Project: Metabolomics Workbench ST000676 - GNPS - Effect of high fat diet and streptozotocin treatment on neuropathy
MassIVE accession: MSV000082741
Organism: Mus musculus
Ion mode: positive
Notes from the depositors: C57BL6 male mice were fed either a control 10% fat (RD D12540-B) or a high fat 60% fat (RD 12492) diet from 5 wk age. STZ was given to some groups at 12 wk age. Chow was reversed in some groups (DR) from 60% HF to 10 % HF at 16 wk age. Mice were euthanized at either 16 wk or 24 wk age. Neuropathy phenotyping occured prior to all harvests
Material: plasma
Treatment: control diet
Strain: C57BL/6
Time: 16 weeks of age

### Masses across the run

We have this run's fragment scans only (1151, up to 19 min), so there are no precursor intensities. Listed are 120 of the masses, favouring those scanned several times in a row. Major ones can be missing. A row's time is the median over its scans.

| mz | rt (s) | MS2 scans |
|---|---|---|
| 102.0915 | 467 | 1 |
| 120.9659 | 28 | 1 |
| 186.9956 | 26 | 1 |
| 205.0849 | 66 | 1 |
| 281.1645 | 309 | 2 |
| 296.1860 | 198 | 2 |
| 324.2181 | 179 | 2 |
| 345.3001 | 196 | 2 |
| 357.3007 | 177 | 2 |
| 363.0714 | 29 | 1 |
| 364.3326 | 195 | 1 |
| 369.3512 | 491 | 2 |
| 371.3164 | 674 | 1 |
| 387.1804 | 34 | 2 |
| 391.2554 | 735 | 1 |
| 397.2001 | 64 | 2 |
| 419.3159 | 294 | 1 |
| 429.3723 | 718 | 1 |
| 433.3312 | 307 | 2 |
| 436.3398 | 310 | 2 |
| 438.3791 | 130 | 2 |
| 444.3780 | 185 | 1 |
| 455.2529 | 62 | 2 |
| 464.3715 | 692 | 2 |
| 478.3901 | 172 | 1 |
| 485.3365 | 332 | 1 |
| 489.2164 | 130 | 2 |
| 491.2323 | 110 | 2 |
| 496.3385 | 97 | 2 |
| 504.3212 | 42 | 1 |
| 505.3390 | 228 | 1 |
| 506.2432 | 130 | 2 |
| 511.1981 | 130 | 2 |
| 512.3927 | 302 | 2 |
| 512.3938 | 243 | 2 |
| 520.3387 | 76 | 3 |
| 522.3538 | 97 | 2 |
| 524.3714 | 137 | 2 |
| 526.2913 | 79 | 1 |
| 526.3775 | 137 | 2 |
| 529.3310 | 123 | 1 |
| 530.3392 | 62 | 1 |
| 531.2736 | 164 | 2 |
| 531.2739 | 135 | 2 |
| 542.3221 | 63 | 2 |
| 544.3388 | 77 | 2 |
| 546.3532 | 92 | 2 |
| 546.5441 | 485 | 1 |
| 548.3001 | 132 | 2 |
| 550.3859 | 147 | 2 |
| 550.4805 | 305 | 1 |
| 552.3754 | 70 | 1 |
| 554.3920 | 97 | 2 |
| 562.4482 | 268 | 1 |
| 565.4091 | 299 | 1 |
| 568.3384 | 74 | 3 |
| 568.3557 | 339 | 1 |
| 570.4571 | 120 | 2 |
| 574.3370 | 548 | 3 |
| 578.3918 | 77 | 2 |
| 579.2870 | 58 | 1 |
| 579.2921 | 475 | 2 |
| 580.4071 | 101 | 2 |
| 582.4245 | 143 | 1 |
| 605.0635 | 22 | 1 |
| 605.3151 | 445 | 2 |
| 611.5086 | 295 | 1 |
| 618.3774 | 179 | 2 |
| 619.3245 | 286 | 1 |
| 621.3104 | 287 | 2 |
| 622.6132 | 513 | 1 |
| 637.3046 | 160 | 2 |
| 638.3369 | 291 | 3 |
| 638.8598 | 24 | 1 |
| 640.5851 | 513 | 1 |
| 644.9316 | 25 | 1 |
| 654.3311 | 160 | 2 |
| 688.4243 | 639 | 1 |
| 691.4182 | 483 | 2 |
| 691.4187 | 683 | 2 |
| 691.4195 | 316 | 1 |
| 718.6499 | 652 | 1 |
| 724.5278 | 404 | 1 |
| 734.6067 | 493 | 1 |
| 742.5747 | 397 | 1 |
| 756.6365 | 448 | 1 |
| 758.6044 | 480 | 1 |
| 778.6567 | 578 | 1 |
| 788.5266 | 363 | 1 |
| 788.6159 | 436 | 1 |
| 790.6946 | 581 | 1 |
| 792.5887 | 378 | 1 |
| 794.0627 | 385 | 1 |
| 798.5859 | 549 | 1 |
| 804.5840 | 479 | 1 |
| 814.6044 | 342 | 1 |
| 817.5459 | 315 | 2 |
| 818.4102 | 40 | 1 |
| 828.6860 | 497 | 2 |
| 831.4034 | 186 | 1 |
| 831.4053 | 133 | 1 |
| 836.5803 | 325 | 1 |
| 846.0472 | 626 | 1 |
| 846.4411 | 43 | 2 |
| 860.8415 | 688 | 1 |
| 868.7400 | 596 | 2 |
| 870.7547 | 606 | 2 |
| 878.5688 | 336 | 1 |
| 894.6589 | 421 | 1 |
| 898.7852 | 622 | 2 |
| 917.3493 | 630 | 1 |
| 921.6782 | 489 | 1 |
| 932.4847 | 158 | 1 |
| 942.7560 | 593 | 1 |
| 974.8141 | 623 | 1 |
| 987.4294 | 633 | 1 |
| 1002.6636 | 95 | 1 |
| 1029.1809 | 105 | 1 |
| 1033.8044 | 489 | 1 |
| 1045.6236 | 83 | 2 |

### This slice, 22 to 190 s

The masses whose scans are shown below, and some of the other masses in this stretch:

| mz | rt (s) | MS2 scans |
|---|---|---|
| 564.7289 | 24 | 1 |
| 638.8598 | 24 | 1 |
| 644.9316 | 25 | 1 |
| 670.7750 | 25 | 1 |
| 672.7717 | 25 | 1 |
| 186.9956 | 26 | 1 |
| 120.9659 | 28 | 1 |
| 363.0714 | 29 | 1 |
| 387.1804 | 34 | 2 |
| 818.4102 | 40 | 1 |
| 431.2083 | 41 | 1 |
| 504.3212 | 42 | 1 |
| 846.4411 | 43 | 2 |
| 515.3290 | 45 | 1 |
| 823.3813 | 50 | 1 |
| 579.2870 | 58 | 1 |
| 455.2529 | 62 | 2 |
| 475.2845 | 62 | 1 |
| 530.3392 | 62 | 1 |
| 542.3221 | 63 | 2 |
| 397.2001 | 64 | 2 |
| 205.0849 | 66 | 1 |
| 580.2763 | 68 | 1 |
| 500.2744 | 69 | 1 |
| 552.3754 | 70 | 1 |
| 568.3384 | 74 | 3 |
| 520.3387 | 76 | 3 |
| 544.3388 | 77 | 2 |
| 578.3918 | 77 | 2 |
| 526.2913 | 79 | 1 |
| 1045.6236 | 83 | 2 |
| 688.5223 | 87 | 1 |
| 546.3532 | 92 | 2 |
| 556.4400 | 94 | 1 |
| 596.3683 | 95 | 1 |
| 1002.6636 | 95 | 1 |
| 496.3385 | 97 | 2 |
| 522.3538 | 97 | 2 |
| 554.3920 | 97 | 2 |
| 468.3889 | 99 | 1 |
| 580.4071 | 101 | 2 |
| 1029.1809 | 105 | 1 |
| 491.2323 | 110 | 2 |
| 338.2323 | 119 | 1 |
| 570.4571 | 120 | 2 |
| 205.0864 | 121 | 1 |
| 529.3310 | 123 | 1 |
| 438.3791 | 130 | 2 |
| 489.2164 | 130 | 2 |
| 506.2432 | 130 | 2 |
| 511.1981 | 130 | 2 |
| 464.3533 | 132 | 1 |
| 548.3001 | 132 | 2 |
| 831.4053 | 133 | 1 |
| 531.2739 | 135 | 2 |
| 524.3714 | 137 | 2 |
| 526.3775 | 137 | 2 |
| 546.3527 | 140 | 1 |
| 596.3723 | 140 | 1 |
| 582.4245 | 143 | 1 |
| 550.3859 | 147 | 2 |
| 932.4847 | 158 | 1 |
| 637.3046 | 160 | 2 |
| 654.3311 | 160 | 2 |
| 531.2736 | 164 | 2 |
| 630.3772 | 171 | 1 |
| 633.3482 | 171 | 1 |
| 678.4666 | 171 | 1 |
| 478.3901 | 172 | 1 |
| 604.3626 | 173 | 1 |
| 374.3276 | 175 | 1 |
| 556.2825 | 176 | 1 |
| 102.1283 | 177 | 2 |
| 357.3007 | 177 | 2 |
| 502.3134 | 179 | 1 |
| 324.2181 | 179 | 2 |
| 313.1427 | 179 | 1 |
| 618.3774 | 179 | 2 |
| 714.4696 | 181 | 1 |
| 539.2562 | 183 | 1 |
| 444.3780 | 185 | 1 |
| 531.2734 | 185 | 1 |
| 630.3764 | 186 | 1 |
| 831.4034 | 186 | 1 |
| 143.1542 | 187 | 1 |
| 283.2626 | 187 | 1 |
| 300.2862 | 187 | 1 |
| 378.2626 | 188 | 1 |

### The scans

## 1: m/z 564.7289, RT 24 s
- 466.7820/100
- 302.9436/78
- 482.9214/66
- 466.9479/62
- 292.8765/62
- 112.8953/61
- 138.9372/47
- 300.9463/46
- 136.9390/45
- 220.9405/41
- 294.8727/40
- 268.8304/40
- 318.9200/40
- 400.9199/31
Likely inorganic or metal-containing ion.

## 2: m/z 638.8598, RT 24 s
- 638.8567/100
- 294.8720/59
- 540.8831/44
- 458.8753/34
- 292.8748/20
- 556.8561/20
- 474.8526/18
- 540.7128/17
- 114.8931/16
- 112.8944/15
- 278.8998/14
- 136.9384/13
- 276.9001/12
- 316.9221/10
Likely inorganic or metal-containing ion.

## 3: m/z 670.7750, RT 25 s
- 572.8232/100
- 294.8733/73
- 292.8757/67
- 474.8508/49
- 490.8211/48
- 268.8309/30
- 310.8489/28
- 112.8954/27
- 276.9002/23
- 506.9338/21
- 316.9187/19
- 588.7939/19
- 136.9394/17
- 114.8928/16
Likely inorganic or metal-containing ion.

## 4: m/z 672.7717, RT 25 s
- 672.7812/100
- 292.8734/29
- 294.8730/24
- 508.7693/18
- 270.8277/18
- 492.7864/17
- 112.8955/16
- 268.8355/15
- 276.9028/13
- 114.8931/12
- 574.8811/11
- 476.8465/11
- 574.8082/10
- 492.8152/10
Likely inorganic or metal-containing ion.

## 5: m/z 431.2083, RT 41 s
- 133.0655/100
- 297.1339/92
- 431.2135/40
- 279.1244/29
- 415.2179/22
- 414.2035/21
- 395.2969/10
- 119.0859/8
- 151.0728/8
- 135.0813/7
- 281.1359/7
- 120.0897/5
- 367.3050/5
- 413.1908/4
Ion C24H31O7+, likely [M+H]+ of C24H30O7; structure open.
Annotated peaks: 414.2035: C24H30O6+•; 297.1339: C15H21O6+ loss of C9H10O; 135.0813: C9H11O+; 133.0655: C9H9O+; 119.0859: C9H11+

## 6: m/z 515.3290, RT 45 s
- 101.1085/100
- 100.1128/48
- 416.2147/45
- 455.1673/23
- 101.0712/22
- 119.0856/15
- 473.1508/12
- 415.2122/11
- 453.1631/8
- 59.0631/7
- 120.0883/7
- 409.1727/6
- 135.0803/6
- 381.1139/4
Small ions: 119.0856 C9H11+, 101.0712 C4H9N2O+, 100.1128 C6H14N+.

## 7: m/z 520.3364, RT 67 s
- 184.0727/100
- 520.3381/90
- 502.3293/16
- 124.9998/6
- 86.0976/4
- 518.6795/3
Ion formula C26H51NO7P+; adduct and structure open. Class: Glycerophospholipids.
Annotated peaks: 520.3381: precursor; 502.3293: C26H49NO6P+ loss of H2O; 184.0727: C5H15NO4P+; 124.9998: C2H6O4P+

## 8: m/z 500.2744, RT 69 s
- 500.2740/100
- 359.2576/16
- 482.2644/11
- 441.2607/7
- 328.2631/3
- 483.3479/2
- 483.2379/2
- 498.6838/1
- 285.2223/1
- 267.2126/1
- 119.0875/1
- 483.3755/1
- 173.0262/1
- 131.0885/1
LPE 20:5, C25H42NO7P, [M+H]+; lysophosphatidylethanolamine by its class-specific fragments.
Annotated peaks: 500.2740: precursor; 482.2644: C25H41NO6P+ loss of H2O; 359.2576: C23H35O3+ loss of C2H8NO4P; 328.2631: C22H34NO+ loss of C3H9O6P; 285.2223: C20H29O+

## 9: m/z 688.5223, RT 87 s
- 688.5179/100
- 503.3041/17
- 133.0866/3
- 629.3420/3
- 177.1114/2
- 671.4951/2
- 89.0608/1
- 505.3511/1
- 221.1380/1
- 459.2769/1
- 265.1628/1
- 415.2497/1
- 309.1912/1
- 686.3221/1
Ion C34H74NO12+, likely [M+NH4]+ of C34H70O12; structure open. Class: Organooxygen compounds.
Annotated peaks: 688.5179: precursor; 671.4951: C34H71O12+ loss of NH3; 503.3041: C22H47O12+ loss of C12H27N; 221.1380: C10H21O5+; 177.1114: C8H17O4+; 133.0866: C6H13O3+
Possible structures for C34H70O12 [M+NH4]+ (probability): CCCCCCCCCCCCOCCOCCOCCOCCOCCOCCOCCOCCOCCOCCOCCO: 15%; CCCCCCCCCCC(C)OCCOCCOCCOCCOCCOCCOCCOCCOCCOCCOCCO (in silico): 5%; something else: 80%

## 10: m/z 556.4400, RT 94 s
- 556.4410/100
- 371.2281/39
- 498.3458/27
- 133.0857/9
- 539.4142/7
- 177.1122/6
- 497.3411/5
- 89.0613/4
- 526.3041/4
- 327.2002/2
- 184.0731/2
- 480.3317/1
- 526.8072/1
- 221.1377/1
Ion C28H62NO9+, likely [M+NH4]+ of C28H58O9; structure open. Class: Organooxygen compounds.
Annotated peaks: 556.4410: precursor; 539.4142: C28H59O9+ loss of NH3; 371.2281: C16H35O9+ loss of C12H27N; 327.2002: C14H31O8+; 177.1122: C8H17O4+; 133.0857: C6H13O3+
Possible structures for C28H58O9 [M+NH4]+ (probability): Octaethylene glycol monododecyl ether, CCCCCCCCCCCCOCCOCCOCCOCCOCCOCCOCCOCCO: 48%; CCCCCCCCCCC(C)OCCOCCOCCOCCOCCOCCOCCOCCO (in silico): 5%; CC(C)CC(C)CC(CC(C)C)OCCOCCOCCOCCOCCOCCOCCOCCO: 4%; something else: 43%

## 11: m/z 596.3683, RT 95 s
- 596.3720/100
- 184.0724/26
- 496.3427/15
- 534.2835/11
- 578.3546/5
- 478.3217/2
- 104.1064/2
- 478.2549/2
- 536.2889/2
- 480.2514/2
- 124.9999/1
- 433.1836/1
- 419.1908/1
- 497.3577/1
Lipid: LPC 24:6 (C32H54NO7P, [M+H]+). The chain is known only by its carbons and double bonds.
Annotated peaks: 596.3720: precursor; 480.2514: C25H39NO6P+ loss of C7H16O; 184.0724: C5H15NO4P+; 124.9999: C2H6O4P+; 104.1064: C5H14NO+

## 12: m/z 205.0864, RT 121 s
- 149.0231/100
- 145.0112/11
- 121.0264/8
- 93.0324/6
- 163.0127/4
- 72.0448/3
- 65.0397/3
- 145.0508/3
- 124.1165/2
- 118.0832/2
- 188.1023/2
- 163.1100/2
Precursor loses C4H8 to 149.0231. Tentative formulas, best first: C12H13O3+, score 0.37. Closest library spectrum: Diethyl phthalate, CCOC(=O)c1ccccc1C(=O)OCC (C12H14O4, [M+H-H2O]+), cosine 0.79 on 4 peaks; too weak to name it.

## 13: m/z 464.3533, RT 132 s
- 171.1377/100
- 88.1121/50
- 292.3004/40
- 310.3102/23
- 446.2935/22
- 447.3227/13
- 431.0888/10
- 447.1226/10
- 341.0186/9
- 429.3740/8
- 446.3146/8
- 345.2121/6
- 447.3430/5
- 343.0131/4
Small ions: 88.1121 C5H14N+. Tentative formulas, best first: C31H46NO2+, score 0.37.

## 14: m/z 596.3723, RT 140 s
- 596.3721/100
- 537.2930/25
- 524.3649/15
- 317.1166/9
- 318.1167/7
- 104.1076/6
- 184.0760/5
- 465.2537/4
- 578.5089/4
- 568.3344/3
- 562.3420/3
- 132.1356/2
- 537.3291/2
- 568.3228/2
Tentative composition C32H55NO7P+. Class: Glycerophospholipids.
Annotated peaks: 596.3721: precursor; 562.3420: C32H51O6P+•; 524.3649: C30H53O5P+•; 465.2537: C29H38O3P+; 184.0760: C12H10NO+; 104.1076: C5H14NO+

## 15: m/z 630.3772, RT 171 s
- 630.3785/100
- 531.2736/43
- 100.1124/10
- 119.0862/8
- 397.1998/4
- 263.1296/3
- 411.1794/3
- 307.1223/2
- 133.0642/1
Small ions: 119.0862 C9H11+, 100.1124 C6H14N+. Tentative formulas, best first: C39H52NO6+, score 0.25.

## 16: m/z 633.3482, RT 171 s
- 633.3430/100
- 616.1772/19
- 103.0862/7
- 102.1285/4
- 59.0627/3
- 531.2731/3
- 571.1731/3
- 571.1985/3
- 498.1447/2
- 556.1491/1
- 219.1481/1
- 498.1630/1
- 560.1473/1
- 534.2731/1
Small ions: 103.0862 C4H11N2O+, 102.1285 C6H16N+.

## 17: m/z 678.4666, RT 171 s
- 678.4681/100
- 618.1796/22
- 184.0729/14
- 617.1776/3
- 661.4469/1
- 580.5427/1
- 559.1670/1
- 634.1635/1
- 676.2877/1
Tentative composition C35H69NO9P+.

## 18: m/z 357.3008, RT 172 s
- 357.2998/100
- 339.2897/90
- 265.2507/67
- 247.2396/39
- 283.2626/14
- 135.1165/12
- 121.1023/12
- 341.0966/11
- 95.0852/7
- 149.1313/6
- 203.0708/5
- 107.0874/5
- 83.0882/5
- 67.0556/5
Tentative composition C21H41O4+. This ion alone may not settle the call.

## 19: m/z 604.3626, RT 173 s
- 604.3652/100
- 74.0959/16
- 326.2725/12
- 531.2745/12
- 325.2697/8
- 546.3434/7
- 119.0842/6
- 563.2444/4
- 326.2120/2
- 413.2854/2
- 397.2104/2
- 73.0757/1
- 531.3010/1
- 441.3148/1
Small ions: 74.0959 C4H12N+, 73.0757 C3H9N2+.

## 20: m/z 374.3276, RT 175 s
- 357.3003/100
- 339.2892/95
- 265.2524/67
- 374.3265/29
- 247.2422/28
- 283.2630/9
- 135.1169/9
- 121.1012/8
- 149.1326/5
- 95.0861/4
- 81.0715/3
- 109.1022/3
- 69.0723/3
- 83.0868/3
Lipid MG 18:1 (C21H40O4, [M+NH4]+); chains and positions are not fixed.
Annotated peaks: 374.3265: precursor; 357.3003: C21H41O4+ loss of NH3; 339.2892: C21H39O3+ loss of H2O + NH3; 283.2630: C18H35O2+ loss of C3H9NO2; 265.2524: C18H33O+; 247.2422: C18H31+; 149.1326: C11H17+; 135.1169: C10H15+; 121.1012: C9H13+

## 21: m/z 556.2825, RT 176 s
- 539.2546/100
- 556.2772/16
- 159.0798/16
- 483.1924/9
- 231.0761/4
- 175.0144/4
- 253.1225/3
Precursor loses NH3 to 539.2546. Tentative formulas, best first: C30H39FN3O6+, score 0.15; C30H42N3O5S+, score 0.15.

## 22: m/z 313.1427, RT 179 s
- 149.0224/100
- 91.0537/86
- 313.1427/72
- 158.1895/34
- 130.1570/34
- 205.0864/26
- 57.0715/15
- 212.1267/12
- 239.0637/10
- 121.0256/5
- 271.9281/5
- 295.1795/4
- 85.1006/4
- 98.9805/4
Small ions: 158.1895 C10H24N+, 91.0537 C7H7+.

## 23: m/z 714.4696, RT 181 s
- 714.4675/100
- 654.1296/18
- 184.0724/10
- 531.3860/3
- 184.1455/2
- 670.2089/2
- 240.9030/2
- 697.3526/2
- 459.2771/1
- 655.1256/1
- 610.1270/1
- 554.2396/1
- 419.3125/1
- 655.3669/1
Tentative composition C38H69NO9P+.

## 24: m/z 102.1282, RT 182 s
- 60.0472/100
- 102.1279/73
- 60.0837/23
Tentative composition C6H16N+.

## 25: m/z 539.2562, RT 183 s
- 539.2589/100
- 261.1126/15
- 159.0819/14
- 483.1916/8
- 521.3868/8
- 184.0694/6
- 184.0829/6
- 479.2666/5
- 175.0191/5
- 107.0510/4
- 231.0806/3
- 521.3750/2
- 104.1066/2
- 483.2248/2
Precursor loses C4H8 to 483.1916. Small ions: 104.1066 C5H14NO+.

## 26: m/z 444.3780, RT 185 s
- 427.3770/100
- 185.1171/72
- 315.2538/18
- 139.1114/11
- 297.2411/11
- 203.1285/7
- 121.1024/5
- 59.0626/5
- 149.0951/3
Tentative formulas, best first: C24H50N3O4+, score 0.15.

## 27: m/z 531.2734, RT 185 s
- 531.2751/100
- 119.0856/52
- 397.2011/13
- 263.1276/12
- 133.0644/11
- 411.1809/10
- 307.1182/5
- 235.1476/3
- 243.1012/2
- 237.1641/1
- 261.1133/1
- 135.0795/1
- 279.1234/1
Tentative formulas, best first: C33H39O6+, score 0.53; C25H43N2O8S+, score 0.13. If C33H39O6+: fragment formulas: 411.1809 C24H27O6+, 397.2011 C24H29O5+, 307.1182 C16H19O6+, 263.1276 C15H19O4+, 243.1012 C15H15O3+, 235.1476 C18H19+, 133.0644 C9H9O+, 119.0856 C9H11+.

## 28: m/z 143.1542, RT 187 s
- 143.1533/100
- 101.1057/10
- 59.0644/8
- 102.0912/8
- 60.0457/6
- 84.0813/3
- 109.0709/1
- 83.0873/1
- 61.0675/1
Tentative composition C8H19N2+. This ion alone may not settle the call.

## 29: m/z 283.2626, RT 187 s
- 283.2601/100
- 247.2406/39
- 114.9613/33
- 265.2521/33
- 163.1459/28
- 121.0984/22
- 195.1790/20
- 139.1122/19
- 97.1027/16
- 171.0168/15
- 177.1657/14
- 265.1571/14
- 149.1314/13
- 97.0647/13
Precursor loses H2O to 265.2521, 2 H2O to 247.2406. Small ions: 139.1122 C9H15O+.

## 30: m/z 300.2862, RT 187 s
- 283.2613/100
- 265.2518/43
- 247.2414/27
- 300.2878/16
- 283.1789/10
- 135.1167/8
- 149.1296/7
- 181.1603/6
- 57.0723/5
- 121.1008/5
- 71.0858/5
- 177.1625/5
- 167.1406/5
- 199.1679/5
Small ions: 71.0858 C5H11+.

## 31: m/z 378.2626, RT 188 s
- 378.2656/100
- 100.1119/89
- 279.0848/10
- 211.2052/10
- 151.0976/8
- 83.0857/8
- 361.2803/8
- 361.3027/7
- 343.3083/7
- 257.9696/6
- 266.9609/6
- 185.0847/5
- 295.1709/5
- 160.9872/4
Small ions: 100.1119 C6H14N+, 83.0857 C6H11+. Tentative formulas, best first: C22H36NO4+, score 0.09.

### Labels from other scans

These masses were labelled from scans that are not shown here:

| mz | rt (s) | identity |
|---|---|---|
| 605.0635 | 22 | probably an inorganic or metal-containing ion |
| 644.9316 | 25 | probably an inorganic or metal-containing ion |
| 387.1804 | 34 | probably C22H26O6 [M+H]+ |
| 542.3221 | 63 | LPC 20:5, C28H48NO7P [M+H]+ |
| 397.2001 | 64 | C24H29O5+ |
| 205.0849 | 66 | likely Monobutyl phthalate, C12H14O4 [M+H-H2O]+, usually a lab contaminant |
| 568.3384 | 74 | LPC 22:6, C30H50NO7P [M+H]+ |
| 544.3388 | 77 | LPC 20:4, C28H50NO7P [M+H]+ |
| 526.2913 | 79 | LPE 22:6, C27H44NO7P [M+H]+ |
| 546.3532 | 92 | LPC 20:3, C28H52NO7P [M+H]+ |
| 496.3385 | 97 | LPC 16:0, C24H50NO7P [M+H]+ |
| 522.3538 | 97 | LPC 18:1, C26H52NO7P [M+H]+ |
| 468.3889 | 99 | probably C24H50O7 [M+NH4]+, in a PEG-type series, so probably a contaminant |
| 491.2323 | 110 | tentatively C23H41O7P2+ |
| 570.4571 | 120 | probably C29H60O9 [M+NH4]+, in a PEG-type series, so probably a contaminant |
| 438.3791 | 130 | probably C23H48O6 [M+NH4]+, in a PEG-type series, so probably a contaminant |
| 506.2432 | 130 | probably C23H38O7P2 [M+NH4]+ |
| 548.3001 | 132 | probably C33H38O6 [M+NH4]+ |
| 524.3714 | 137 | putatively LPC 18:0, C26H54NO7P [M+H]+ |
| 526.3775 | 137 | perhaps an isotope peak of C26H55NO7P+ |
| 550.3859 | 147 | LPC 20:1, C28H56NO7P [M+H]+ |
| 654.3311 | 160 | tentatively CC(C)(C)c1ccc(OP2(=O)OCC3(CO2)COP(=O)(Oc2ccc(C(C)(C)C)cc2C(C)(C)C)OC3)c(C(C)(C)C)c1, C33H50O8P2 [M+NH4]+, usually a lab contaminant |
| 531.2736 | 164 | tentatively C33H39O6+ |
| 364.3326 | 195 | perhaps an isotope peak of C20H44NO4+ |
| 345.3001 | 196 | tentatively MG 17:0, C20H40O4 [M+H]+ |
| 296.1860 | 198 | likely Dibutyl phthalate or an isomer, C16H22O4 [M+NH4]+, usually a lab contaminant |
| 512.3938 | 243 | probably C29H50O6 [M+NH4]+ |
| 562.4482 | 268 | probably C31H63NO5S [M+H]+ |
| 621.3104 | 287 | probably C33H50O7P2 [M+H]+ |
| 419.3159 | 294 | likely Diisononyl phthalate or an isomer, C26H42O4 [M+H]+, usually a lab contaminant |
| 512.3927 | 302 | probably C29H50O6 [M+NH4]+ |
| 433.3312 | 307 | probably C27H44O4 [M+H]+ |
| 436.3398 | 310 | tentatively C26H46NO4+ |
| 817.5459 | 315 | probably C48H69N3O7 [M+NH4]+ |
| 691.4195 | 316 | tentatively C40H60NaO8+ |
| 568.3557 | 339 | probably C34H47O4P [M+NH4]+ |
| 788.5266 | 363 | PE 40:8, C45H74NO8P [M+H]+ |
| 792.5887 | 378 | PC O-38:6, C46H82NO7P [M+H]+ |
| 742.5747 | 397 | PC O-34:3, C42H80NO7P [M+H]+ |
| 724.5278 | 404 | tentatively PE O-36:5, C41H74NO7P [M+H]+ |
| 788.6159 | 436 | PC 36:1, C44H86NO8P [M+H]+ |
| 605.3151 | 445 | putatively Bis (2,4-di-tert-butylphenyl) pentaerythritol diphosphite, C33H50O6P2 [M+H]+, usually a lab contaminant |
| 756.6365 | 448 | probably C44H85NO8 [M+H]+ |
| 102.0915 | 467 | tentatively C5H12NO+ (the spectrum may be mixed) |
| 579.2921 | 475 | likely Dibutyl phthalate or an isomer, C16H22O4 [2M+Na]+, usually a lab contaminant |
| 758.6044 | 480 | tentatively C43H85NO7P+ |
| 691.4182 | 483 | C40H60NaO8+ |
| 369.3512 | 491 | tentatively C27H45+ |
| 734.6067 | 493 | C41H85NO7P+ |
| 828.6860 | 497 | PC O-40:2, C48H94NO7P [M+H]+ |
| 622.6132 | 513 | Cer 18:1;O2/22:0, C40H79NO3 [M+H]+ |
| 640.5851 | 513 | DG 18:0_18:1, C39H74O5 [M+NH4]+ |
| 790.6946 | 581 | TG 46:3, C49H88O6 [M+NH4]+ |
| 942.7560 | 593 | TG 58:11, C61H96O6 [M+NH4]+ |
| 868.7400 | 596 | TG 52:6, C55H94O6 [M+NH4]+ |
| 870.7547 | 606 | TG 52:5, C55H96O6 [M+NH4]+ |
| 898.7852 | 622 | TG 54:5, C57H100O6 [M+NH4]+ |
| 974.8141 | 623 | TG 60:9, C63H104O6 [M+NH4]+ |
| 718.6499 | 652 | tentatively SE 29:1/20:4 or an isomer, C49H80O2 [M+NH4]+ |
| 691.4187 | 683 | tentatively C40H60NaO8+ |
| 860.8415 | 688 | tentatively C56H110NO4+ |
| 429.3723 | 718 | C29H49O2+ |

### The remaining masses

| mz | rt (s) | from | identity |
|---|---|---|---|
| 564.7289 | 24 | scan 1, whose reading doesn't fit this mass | unlabelled |
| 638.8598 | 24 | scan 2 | probably an inorganic or metal-containing ion |
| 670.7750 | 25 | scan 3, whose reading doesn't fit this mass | unlabelled |
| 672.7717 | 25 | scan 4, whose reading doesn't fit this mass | unlabelled |
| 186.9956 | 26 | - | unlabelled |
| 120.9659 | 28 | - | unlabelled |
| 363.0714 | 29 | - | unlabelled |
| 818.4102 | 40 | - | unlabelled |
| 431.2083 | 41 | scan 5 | probably C24H30O7 [M+H]+ |
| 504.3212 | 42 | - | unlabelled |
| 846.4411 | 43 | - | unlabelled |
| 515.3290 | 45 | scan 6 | unlabelled |
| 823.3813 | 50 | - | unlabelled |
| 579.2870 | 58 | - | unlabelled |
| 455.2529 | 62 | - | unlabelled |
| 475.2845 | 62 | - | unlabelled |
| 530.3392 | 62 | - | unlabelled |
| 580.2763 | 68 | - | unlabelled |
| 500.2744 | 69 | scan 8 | LPE 20:5, C25H42NO7P [M+H]+ |
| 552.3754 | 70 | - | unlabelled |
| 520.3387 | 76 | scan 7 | C26H51NO7P+ |
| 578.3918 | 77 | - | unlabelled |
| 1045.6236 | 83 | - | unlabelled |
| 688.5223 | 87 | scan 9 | probably C34H70O12 [M+NH4]+ |
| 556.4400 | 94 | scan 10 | probably C28H58O9 [M+NH4]+, in a PEG-type series, so probably a contaminant |
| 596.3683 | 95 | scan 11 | LPC 24:6, C32H54NO7P [M+H]+ |
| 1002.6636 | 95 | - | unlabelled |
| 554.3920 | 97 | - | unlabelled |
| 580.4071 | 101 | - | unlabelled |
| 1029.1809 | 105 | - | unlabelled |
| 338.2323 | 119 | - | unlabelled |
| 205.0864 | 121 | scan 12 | unlabelled |
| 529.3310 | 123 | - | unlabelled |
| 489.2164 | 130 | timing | probably [M+H]+ of the molecule that gives 506.2432 (C23H38O7P2) |
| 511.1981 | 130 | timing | probably [M+Na]+ of the molecule that gives 506.2432 (C23H38O7P2) |
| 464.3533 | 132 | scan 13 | unlabelled |
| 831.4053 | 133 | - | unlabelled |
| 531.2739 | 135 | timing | probably [M+H]+ of the molecule that gives 548.3001 (C33H38O6) |
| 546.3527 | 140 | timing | probably [M+Na]+ of the molecule that gives 524.3714 (putatively LPC 18:0) |
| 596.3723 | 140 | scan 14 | tentatively C32H55NO7P+ |
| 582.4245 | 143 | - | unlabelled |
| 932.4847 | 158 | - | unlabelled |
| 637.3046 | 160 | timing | probably [M+H]+ of the molecule that gives 654.3311 (C33H50O8P2), usually a lab contaminant |
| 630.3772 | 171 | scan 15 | unlabelled |
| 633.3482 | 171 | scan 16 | unlabelled |
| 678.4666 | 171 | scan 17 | tentatively C35H69NO9P+ |
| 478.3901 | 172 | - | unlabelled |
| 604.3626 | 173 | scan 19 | unlabelled |
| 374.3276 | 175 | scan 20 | MG 18:1, C21H40O4 [M+NH4]+ |
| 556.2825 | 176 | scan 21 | unlabelled |
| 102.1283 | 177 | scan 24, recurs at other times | tentatively C6H16N+ (perhaps background, or a peak's tail) |
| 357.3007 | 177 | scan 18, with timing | probably [M+H]+ of the molecule that gives 374.3276 (MG 18:1) |
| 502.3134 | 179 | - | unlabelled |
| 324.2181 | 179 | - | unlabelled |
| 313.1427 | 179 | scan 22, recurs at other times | unlabelled (perhaps background, or a peak's tail) |
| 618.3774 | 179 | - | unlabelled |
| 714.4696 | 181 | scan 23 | tentatively C38H69NO9P+ |
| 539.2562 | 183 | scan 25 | unlabelled |
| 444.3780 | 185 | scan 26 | unlabelled |
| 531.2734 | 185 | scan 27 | unlabelled |
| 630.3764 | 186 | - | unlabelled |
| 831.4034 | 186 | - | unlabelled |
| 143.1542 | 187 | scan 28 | tentatively C8H19N2+ |
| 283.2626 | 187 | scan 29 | unlabelled |
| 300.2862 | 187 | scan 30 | unlabelled |
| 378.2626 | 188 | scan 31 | unlabelled |
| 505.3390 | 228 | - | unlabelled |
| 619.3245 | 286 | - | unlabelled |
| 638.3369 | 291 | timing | probably [M+NH4]+ of the molecule that gives 621.3104 (C33H50O7P2) |
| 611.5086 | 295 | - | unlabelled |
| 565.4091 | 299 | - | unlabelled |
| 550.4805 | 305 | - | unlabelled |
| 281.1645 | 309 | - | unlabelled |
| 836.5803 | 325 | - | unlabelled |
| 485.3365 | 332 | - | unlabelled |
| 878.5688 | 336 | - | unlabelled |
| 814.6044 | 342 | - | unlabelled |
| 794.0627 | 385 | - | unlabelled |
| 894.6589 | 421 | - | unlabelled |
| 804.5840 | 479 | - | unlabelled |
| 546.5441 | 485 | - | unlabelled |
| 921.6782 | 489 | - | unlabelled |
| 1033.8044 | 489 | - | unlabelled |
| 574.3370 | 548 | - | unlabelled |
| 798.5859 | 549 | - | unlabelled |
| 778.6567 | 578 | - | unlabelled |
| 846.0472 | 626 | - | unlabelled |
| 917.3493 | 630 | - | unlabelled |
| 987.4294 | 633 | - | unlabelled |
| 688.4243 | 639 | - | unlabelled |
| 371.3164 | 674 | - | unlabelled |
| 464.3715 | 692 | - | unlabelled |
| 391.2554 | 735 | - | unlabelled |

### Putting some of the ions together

- At 130 s, 3 masses probably come from one molecule, C23H38O7P2: 506.2432 [M+NH4]+, 489.2164 [M+H]+ and 511.1981 [M+Na]+.
- At 132 s, 2 masses probably come from one molecule, C33H38O6: 548.3001 [M+NH4]+ and 531.2739 [M+H]+.
- At 137 s, 2 masses probably come from one molecule, putatively LPC 18:0 (C26H54NO7P): 524.3714 [M+H]+ and 546.3527 [M+Na]+.
- At 160 s, 2 masses probably come from one molecule, tentatively CC(C)(C)c1ccc(OP2(=O)OCC3(CO2)COP(=O)(Oc2ccc(C(C)(C)C)cc2C(C)(C)C)OC3)c(C(C)(C)C)c1 (C33H50O8P2), usually a lab contaminant: 654.3311 [M+NH4]+ and 637.3046 [M+H]+.
- At 175 s, 2 masses probably come from one molecule, MG 18:1 (C21H40O4): 374.3276 [M+NH4]+ and 357.3007 [M+H]+.
- At 287 s, 2 masses probably come from one molecule, C33H50O7P2: 621.3104 [M+H]+ and 638.3369 [M+NH4]+.